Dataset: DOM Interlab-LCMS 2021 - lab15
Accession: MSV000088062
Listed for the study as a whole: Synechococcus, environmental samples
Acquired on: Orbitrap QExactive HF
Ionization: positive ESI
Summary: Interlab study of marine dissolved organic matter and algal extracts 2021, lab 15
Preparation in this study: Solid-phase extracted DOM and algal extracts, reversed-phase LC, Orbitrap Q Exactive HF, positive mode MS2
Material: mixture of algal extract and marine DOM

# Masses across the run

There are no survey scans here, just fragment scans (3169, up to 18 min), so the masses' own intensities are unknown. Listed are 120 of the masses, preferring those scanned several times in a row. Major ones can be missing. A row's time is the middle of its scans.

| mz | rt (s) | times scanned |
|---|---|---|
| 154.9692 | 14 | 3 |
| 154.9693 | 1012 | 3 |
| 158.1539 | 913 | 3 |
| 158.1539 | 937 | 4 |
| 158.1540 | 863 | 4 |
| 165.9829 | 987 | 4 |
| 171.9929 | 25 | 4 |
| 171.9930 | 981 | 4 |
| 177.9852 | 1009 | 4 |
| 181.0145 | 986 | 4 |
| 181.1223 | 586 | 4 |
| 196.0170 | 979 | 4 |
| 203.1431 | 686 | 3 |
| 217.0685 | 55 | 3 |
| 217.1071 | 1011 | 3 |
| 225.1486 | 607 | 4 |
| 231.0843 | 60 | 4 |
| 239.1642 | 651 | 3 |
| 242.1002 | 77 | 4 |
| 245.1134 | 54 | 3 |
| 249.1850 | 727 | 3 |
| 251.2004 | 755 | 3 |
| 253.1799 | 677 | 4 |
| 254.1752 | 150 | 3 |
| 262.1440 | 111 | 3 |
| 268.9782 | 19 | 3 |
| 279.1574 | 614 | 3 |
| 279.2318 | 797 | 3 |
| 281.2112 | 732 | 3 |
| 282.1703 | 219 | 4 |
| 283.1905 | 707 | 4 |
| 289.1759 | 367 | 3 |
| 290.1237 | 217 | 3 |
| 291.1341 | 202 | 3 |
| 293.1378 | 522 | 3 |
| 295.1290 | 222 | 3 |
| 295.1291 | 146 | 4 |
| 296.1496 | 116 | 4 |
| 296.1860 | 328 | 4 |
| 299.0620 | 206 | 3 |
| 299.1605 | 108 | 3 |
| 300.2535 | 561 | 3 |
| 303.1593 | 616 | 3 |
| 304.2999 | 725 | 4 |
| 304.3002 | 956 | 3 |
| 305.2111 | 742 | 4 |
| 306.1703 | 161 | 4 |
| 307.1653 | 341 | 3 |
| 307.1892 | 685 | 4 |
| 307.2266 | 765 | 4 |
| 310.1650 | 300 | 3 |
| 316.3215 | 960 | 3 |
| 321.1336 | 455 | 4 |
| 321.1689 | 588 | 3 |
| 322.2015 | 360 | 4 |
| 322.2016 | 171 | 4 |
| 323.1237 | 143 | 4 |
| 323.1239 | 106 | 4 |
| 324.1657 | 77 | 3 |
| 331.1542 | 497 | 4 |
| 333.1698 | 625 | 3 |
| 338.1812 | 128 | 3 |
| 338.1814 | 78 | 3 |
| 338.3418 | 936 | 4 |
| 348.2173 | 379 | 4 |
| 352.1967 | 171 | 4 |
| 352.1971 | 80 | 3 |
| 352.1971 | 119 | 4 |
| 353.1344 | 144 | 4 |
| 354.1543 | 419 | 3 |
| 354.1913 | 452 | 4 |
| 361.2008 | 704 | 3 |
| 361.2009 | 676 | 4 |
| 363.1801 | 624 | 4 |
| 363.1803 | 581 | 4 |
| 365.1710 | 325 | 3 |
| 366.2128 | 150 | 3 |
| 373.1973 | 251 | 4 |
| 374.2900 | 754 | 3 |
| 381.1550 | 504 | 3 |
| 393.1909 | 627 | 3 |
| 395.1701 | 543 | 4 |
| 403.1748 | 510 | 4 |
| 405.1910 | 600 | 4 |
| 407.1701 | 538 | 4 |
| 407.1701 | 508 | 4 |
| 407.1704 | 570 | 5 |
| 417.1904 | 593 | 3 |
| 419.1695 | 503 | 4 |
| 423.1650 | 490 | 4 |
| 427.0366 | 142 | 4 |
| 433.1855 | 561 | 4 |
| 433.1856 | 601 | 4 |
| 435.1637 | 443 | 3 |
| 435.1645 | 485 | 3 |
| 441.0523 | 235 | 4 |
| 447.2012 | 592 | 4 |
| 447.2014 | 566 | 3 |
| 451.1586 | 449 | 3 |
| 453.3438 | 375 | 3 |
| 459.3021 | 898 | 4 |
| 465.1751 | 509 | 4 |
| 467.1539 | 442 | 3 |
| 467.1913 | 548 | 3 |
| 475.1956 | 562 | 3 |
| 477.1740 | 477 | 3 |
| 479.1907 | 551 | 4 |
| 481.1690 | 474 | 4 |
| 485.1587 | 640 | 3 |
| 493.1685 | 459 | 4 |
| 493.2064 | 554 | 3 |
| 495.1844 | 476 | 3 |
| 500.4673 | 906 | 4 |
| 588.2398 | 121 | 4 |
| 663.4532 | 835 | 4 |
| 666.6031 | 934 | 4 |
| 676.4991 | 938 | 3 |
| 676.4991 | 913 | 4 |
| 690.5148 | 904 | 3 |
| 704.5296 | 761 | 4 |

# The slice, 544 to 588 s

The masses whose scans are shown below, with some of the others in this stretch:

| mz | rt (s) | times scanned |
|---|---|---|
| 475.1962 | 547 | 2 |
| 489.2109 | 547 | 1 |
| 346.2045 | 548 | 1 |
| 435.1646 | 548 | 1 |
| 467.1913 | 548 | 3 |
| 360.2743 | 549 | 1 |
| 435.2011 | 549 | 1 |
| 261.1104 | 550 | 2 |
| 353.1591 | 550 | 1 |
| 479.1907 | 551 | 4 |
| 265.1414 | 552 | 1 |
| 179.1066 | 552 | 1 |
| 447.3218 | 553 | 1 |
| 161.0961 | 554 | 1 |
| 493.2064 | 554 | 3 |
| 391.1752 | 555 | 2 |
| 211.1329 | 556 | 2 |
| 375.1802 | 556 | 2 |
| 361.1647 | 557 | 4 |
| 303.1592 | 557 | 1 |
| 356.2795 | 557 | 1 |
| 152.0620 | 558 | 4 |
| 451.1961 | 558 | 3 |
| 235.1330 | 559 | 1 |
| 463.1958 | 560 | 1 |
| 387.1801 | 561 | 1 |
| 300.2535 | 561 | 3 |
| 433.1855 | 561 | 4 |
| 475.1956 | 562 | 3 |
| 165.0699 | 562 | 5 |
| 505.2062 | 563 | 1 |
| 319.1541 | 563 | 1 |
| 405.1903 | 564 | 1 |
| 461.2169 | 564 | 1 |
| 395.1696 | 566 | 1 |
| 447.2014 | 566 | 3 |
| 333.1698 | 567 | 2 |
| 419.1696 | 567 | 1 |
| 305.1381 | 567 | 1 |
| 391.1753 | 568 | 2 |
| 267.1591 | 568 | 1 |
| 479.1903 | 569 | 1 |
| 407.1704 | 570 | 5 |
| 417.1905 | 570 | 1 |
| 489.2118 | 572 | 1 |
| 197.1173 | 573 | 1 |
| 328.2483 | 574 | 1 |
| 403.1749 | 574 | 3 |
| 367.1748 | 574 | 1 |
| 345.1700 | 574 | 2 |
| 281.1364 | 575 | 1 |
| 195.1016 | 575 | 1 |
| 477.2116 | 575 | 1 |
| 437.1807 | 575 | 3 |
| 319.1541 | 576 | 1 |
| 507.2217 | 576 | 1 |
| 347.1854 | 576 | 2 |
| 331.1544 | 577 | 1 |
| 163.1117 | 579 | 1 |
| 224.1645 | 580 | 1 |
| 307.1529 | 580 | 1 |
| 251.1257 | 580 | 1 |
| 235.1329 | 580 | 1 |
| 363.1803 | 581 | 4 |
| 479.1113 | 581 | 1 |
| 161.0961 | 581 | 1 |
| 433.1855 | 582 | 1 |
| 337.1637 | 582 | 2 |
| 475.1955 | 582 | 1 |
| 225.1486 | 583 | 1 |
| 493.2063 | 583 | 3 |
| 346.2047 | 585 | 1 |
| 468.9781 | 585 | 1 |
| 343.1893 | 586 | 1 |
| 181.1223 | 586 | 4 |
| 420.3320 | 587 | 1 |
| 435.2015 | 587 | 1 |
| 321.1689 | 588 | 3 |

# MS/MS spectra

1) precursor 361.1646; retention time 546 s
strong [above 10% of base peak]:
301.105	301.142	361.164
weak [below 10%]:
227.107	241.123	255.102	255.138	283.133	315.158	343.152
Likely formula C20H24O6 ([M+H]+, ion C20H25O6+).
Fragment ions:
  m/z 361.164 C20H25O6+ (precursor)
  m/z 283.133 C18H19O3+ (C2H6O3 lost)
  m/z 255.138 C17H19O2+
  m/z 255.102 C16H15O3+
  m/z 241.123 C16H17O2+
  m/z 227.107 C15H15O2+

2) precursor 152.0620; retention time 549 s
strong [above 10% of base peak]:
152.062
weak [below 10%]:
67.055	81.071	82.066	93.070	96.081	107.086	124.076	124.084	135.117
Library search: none. No formula scored well.

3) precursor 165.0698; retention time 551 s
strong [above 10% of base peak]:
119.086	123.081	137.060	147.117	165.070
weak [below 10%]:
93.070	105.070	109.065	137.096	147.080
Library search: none. No formula scored well.

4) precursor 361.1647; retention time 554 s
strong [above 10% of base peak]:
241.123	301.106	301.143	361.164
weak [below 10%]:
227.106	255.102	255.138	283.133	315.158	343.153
Likely formula C20H24O6 ([M+H]+, ion C20H25O6+).
Fragment ions:
  m/z 361.164 C20H25O6+ (precursor)
  m/z 283.133 C18H19O3+ (C2H6O3 lost)
  m/z 255.138 C17H19O2+
  m/z 255.102 C16H15O3+
  m/z 241.123 C16H17O2+
  m/z 227.106 C15H15O2+

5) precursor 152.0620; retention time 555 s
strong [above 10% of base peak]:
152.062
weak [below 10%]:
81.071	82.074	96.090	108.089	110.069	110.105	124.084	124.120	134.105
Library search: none. No formula scored well.

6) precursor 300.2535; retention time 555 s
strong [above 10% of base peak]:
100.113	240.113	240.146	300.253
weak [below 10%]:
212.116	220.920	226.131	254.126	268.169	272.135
Ion formula probably C17H34NO3+.
Fragment ions:
  m/z 300.253 C17H34NO3+ (precursor)
  m/z 100.113 C6H14N+
Structure candidates for C17H33NO3 [M+H]+, most likely first:
  CCCCCCCCCC(=O)NC(CCCCC)C(=O)O (in silico), p=0.12
  other, p=0.88

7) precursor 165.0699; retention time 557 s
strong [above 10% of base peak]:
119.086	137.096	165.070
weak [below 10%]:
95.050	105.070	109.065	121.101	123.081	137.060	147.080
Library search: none. No formula scored well.

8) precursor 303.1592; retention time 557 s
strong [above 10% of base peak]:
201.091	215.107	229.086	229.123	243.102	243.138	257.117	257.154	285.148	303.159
Ion formula C18H23O4+; adduct and structure open.
Fragment ions:
  m/z 303.159 C18H23O4+ (precursor)
  m/z 285.148 C18H21O3+ (H2O lost)
  m/z 257.154 C17H21O2+ (CH2O2 lost)
  m/z 257.117 C16H17O3+ (C2H6O lost)
  m/z 243.138 C16H19O2+ (C2H4O2 lost)
  m/z 243.102 C15H15O3+ (C3H8O lost)
  m/z 229.123 C15H17O2+ (C3H6O2 lost)
  m/z 229.086 C14H13O3+ (C4H10O lost)
  m/z 215.107 C14H15O2+ (C4H8O2 lost)
  m/z 201.091 C13H13O2+

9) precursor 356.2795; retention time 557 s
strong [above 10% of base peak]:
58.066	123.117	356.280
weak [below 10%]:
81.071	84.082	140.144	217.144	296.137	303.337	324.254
Likely formula C20H37NO4 ([M+H]+, ion C20H38NO4+). Class: Fatty Acyls.
Fragment ions:
  m/z 356.280 C20H38NO4+ (precursor)
  m/z 324.254 C19H34NO3+ (CH4O lost)
  m/z 217.144 C11H21O4+
  m/z 140.144 C9H18N+
  m/z 123.117 C9H15+
  m/z 84.082 C5H10N+
  m/z 81.071 C6H9+
  m/z 58.066 C3H8N+
Structure candidates for C20H37NO4 [M+H]+, most likely first:
  COC(=O)CCCCCCCCC(=O)OC1CC(C)(C)NC(C)(C)C1 (in silico), p=0.11
  CCC(C)(CC(C)(C)C(=O)OC)C(=O)OC1CC(C)(C)NC(C)(C)C1, p=0.03
  other, p=0.86

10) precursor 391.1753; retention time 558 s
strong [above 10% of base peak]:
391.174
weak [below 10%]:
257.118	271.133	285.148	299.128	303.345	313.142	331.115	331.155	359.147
Likely formula C21H26O7 ([M+H]+, ion C21H27O7+).
Fragment ions:
  m/z 391.174 C21H27O7+ (precursor)
  m/z 331.155 C19H23O5+ (C2H4O2 lost)
  m/z 299.128 C18H19O4+ (C3H8O3 lost)
  m/z 285.148 C18H21O3+
  m/z 271.133 C17H19O3+
  m/z 257.118 C16H17O3+

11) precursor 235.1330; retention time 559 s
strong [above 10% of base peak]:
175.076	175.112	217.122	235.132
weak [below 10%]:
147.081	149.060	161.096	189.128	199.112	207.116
Ion formula C14H19O3+; adduct and structure open.
Fragment ions:
  m/z 235.132 C14H19O3+ (precursor)
  m/z 217.122 C14H17O2+ (H2O lost)
  m/z 199.112 C14H15O+ (2 H2O lost)
  m/z 189.128 C13H17O+ (CH2O2 lost)
  m/z 175.112 C12H15O+ (C2H4O2 lost)
  m/z 175.076 C11H11O2+ (C3H8O lost)
  m/z 161.096 C11H13O+ (C3H6O2 lost)
  m/z 149.060 C9H9O2+ (C5H10O lost)
  m/z 147.081 C10H11O+ (C4H8O2 lost)

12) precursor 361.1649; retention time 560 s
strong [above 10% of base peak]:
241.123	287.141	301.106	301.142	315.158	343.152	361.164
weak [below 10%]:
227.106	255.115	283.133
Ion formula C20H25O6+; adduct and structure open.
Fragment ions:
  m/z 361.164 C20H25O6+ (precursor)
  m/z 283.133 C18H19O3+ (C2H6O3 lost)
  m/z 241.123 C16H17O2+
  m/z 227.106 C15H15O2+
Structure candidates for C20H24O6 [M+H]+, most likely first:
  COC(=O)C12C(=O)CCCC1CC(=O)C1=C2CCC2(C)C(=O)CCC12O, p=0.07
  C=C1CC23CC1(O)CCC2C12CC4OC4C(C)(C(=O)O1)C2C3C(=O)OC, p=0.05
  other, p=0.88

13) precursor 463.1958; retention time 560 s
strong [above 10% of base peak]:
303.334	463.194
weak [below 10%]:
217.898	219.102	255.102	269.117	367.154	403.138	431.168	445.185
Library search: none. No formula scored well.

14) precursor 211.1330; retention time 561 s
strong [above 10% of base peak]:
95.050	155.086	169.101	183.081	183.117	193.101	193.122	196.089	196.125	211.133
Likely formula C12H18O3 ([M+H]+, ion C12H19O3+).

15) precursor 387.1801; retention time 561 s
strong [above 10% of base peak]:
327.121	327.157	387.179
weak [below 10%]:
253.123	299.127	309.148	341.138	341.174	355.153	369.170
Ion formula C22H27O6+; adduct and structure open.
Fragment ions:
  m/z 387.179 C22H27O6+ (precursor)
  m/z 369.170 C22H25O5+ (H2O lost)
  m/z 309.148 C20H21O3+ (C2H6O3 lost)
  m/z 253.123 C17H17O2+

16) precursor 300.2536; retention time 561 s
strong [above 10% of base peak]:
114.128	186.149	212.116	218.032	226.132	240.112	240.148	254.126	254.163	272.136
Ion formula probably C17H34NO3+.

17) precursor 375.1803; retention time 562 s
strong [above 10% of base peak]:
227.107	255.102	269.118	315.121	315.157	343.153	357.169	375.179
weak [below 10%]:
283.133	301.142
Likely formula C21H26O6 ([M+H]+, ion C21H27O6+).
Fragment ions:
  m/z 375.179 C21H27O6+ (precursor)
  m/z 283.133 C18H19O3+ (C3H8O3 lost)
  m/z 269.118 C17H17O3+
  m/z 255.102 C16H15O3+
  m/z 227.107 C15H15O2+

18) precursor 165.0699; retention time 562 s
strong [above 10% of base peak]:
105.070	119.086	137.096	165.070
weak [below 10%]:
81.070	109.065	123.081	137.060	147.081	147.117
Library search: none. No formula scored well.

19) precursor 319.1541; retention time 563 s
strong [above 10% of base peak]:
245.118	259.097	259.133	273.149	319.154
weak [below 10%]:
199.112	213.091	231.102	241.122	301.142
Ion formula C18H23O5+; adduct and structure open.
Fragment ions:
  m/z 319.154 C18H23O5+ (precursor)
  m/z 273.149 C17H21O3+ (CH2O2 lost)
  m/z 259.133 C16H19O3+ (C2H4O2 lost)
  m/z 259.097 C15H15O4+ (C3H8O lost)
  m/z 245.118 C15H17O3+ (C3H6O2 lost)
  m/z 241.122 C16H17O2+ (C2H6O3 lost)
  m/z 231.102 C14H15O3+ (C4H8O2 lost)
  m/z 213.091 C14H13O2+
  m/z 199.112 C14H15O+

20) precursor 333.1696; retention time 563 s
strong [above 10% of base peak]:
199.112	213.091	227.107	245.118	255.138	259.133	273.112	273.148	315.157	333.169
Ion formula C19H25O5+; adduct and structure open.
Fragment ions:
  m/z 333.169 C19H25O5+ (precursor)
  m/z 273.148 C17H21O3+ (C2H4O2 lost)
  m/z 273.112 C16H17O4+ (C3H8O lost)
  m/z 259.133 C16H19O3+ (C3H6O2 lost)
  m/z 255.138 C17H19O2+ (C2H6O3 lost)
  m/z 245.118 C15H17O3+ (C4H8O2 lost)
  m/z 227.107 C15H15O2+
  m/z 213.091 C14H13O2+
  m/z 199.112 C14H15O+

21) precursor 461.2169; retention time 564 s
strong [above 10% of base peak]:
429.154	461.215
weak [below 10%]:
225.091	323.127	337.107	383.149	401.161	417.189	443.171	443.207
Ion formula C25H33O8+; adduct and structure open.

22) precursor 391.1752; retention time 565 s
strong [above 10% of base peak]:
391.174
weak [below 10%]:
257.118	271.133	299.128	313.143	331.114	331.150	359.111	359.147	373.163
Likely formula C21H26O7 ([M+H]+, ion C21H27O7+).
Fragment ions:
  m/z 391.174 C21H27O7+ (precursor)
  m/z 313.143 C19H21O4+ (C2H6O3 lost)
  m/z 299.128 C18H19O4+ (C3H8O3 lost)
  m/z 271.133 C17H19O3+
  m/z 257.118 C16H17O3+

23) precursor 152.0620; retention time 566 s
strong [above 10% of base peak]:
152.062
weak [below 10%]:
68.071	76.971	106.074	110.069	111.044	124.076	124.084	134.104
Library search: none. No formula scored well.

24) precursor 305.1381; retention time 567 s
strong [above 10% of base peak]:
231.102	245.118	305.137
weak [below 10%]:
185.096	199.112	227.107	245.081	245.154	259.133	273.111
Ion formula C17H21O5+; adduct and structure open.
Fragment ions:
  m/z 305.137 C17H21O5+ (precursor)
  m/z 259.133 C16H19O3+ (CH2O2 lost)
  m/z 245.118 C15H17O3+ (C2H4O2 lost)
  m/z 245.081 C14H13O4+ (C3H8O lost)
  m/z 231.102 C14H15O3+ (C3H6O2 lost)
  m/z 227.107 C15H15O2+ (C2H6O3 lost)
  m/z 199.112 C14H15O+
  m/z 185.096 C13H13O+

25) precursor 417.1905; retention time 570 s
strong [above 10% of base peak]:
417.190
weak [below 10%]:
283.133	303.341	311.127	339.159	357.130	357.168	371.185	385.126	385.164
Likely formula C23H28O7 ([M+H]+, ion C23H29O7+).
Fragment ions:
  m/z 417.190 C23H29O7+ (precursor)
  m/z 339.159 C21H23O4+ (C2H6O3 lost)
  m/z 283.133 C18H19O3+

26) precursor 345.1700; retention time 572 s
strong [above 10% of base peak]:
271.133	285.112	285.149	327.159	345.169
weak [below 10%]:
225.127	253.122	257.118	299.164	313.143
Ion formula C20H25O5+; adduct and structure open.
Fragment ions:
  m/z 345.169 C20H25O5+ (precursor)
  m/z 299.164 C19H23O3+ (CH2O2 lost)
  m/z 285.149 C18H21O3+ (C2H4O2 lost)
  m/z 285.112 C17H17O4+ (C3H8O lost)
  m/z 271.133 C17H19O3+ (C3H6O2 lost)
  m/z 257.118 C16H17O3+ (C4H8O2 lost)
  m/z 253.122 C17H17O2+ (C3H8O3 lost)
  m/z 225.127 C16H17O+

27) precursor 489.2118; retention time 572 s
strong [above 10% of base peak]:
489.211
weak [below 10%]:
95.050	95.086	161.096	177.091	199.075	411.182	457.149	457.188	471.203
Tentatively Terretonin, C=C1CC2(O)C3(C)CCC(=O)C(C)(C)C3=C(O)C(=O)C2(C)C2C(=O)OC(C)(C(=O)OC)C(=O)C12C or a related isomer (C26H32O9, [M+H]+).
Fragment ions:
  m/z 489.211 C26H33O9+ (precursor)
  m/z 471.203 C26H31O8+ (H2O lost)
  m/z 457.188 C25H29O8+ (CH4O lost)
  m/z 411.182 C24H27O6+ (C2H6O3 lost)
  m/z 199.075 C13H11O2+
  m/z 177.091 C11H13O2+
  m/z 161.096 C11H13O+
  m/z 95.086 C7H11+
  m/z 95.050 C6H7O+
Structure candidates for C26H32O9 [M+H]+, most likely first:
  Terretonin, C=C1CC2(O)C3(C)CCC(=O)C(C)(C)C3=C(O)C(=O)C2(C)C2C(=O)OC(C)(C(=O)OC)C(=O)C12C, p=0.50
  C=C1CC2C3(C)C(=C(O)C(=O)C2(C)C2(C(=O)OC)C(=O)C(C)OC(=O)C12C)C(C)(C)C(=O)CC3O, p=0.06
  C=C1C2CC3(C)C(c4ccoc4)OC(=O)CC13OC1C(OC(C)=O)C(CO)C(C)(C)OC(C=O)C21, p=0.03
  Terretonin E, C=C1CC2C3(C)C(=C(O)C(=O)C2(C)C2(C(=O)OC)C(=O)OC(C)C(=O)C12C)C(C)(C)C(=O)CC3O, p=0.03
  other, p=0.38

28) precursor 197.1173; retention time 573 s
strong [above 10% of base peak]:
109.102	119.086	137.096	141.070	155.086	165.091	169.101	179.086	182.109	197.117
Ion formula C11H17O3+; adduct and structure open.
Fragment ions:
  m/z 197.117 C11H17O3+ (precursor)
  m/z 165.091 C10H13O2+ (CH4O lost)
  m/z 137.096 C9H13O+ (C2H4O2 lost)
  m/z 119.086 C9H11+ (C2H6O3 lost)
  m/z 109.102 C8H13+ (C3H4O3 lost)

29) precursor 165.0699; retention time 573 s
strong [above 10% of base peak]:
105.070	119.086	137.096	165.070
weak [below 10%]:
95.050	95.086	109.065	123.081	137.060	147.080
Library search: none. No formula scored well.

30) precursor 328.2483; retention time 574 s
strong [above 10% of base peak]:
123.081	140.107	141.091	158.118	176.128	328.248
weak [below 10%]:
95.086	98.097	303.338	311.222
[M+H]+ of C18H33NO4; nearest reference CC(C)CC1NC(=O)CCCCCCCC(C)OC(=O)CC1O, or a close isomer.
Fragment ions:
  m/z 328.248 C18H34NO4+ (precursor)
  m/z 176.128 C8H18NO3+
  m/z 158.118 C8H16NO2+
  m/z 140.107 C8H14NO+
  m/z 123.081 C8H11O+

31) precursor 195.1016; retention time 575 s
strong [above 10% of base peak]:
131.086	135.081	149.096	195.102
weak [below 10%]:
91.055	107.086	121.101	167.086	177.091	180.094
Ion formula C11H15O3+; adduct and structure open.
Fragment ions:
  m/z 195.102 C11H15O3+ (precursor)
  m/z 177.091 C11H13O2+ (H2O lost)
  m/z 149.096 C10H13O+ (CH2O2 lost)
  m/z 135.081 C9H11O+ (C2H4O2 lost)
  m/z 131.086 C10H11+ (CH2O2 + H2O lost)
  m/z 121.101 C9H13+ (C2H2O3 lost)
  m/z 107.086 C8H11+ (C3H4O3 lost)
  m/z 91.055 C7H7+

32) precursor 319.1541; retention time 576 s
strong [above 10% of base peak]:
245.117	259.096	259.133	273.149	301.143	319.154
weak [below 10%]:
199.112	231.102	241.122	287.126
Ion formula C18H23O5+; adduct and structure open.
Fragment ions:
  m/z 319.154 C18H23O5+ (precursor)
  m/z 273.149 C17H21O3+ (CH2O2 lost)
  m/z 259.133 C16H19O3+ (C2H4O2 lost)
  m/z 259.096 C15H15O4+ (C3H8O lost)
  m/z 245.117 C15H17O3+ (C3H6O2 lost)
  m/z 241.122 C16H17O2+ (C2H6O3 lost)
  m/z 231.102 C14H15O3+ (C4H8O2 lost)
  m/z 199.112 C14H15O+

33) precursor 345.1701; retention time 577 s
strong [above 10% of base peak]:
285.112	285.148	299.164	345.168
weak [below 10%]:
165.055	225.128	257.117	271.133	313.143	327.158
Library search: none. No formula scored well.

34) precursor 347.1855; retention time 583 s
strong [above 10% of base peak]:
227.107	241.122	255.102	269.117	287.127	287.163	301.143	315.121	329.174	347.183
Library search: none. No formula scored well.

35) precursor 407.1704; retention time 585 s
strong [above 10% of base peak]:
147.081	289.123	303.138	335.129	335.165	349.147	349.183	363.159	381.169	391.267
Likely formula C21H26O8 ([M+H]+, ion C21H27O8+). This scan alone may not settle the call.
Fragment ions:
  m/z 335.129 C21H19O4+
  m/z 289.123 C20H17O2+
  m/z 147.081 C10H11O+
Structure candidates for C21H26O8 [M+H]+, most likely first:
  Ailantinol A, COC(=O)C(C)C1CC(=O)OC2CC3C(C)=CC(=O)C(O)C3(C)C3C(=O)OCC213, p=0.21
  other, p=0.79

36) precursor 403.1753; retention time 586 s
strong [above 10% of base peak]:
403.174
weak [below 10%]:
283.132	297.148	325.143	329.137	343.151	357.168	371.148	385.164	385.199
Likely formula C22H26O7 ([M+H]+, ion C22H27O7+).
Fragment ions:
  m/z 403.174 C22H27O7+ (precursor)
  m/z 325.143 C20H21O4+ (C2H6O3 lost)
  m/z 297.148 C19H21O3+

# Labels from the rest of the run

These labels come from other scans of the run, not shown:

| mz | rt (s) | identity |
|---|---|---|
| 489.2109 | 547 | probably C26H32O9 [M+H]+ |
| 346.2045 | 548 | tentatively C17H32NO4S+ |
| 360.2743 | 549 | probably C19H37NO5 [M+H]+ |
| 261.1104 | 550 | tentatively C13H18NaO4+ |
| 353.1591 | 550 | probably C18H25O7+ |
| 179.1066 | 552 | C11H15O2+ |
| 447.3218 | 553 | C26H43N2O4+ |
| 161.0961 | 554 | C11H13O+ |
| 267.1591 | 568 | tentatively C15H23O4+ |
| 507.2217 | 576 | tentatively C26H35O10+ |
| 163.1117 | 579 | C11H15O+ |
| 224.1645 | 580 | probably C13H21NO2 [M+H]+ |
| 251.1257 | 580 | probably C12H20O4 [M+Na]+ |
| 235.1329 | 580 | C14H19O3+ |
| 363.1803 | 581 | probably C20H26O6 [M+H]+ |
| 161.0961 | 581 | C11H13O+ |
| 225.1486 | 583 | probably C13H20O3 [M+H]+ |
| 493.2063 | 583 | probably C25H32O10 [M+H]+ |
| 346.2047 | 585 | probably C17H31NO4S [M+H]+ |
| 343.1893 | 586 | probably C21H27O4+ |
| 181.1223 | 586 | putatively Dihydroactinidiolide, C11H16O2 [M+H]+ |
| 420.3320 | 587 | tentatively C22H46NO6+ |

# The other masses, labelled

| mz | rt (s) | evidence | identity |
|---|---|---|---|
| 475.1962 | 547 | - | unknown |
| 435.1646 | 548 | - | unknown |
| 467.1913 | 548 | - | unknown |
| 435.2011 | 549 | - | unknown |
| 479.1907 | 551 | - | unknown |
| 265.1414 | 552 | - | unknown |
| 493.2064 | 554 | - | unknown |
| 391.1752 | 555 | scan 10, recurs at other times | probably C21H26O7 [M+H]+ (perhaps background, or a peak's tail) |
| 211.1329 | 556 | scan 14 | probably C12H18O3 [M+H]+ |
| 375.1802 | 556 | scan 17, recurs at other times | probably C21H26O6 [M+H]+ (perhaps background, or a peak's tail) |
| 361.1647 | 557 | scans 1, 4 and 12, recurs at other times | probably C20H24O6 [M+H]+ (perhaps background, or a peak's tail) |
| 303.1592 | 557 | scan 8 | C18H23O4+ |
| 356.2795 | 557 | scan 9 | probably C20H37NO4 [M+H]+ |
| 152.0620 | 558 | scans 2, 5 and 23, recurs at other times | unknown (perhaps background, or a peak's tail) |
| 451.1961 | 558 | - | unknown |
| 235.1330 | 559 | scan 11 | C14H19O3+ |
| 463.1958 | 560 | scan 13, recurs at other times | unknown (perhaps background, or a peak's tail) |
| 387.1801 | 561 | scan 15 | C22H27O6+ |
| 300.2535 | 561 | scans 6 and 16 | tentatively C17H34NO3+ |
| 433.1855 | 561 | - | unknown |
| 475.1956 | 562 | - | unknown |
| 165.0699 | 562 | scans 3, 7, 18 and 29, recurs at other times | unknown (perhaps background, or a peak's tail) |
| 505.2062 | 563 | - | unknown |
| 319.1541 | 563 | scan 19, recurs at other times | C18H23O5+ (perhaps background, or a peak's tail) |
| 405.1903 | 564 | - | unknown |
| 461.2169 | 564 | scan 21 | probably C25H33O8+ |
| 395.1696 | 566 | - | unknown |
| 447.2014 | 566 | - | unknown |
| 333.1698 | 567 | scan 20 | C19H25O5+ |
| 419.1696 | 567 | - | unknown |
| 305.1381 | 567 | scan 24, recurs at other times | C17H21O5+ (perhaps background, or a peak's tail) |
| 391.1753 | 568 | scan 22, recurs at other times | probably C21H26O7 [M+H]+ (perhaps background, or a peak's tail) |
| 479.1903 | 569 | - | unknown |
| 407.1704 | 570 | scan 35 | probably C21H26O8 [M+H]+ |
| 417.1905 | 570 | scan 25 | probably C23H28O7 [M+H]+ |
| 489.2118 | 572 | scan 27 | tentatively Terretonin or an isomer, C26H32O9 [M+H]+ |
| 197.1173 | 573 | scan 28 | C11H17O3+ |
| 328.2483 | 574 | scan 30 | tentatively CC(C)CC1NC(=O)CCCCCCCC(C)OC(=O)CC1O or an isomer, C18H33NO4 [M+H]+ |
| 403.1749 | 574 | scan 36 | probably C22H26O7 [M+H]+ |
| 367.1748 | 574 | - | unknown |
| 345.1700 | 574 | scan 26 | C20H25O5+ |
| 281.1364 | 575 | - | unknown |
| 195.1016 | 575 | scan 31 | C11H15O3+ |
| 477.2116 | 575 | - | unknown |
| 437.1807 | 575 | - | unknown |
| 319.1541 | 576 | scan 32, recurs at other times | C18H23O5+ (perhaps background, or a peak's tail) |
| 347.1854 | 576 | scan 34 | unknown |
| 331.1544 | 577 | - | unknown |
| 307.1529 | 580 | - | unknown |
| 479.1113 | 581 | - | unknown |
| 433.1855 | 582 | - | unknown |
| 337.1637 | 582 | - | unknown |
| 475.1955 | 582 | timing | probably [M+H-H2O]+ of the molecule that gives 493.2063 (C25H32O10) |
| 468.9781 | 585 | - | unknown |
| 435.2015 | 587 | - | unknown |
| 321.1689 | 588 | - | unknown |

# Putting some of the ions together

- At 583 s, 2 masses probably come from one molecule, C25H32O10: 493.2063 [M+H]+ and 475.1955 [M+H-H2O]+.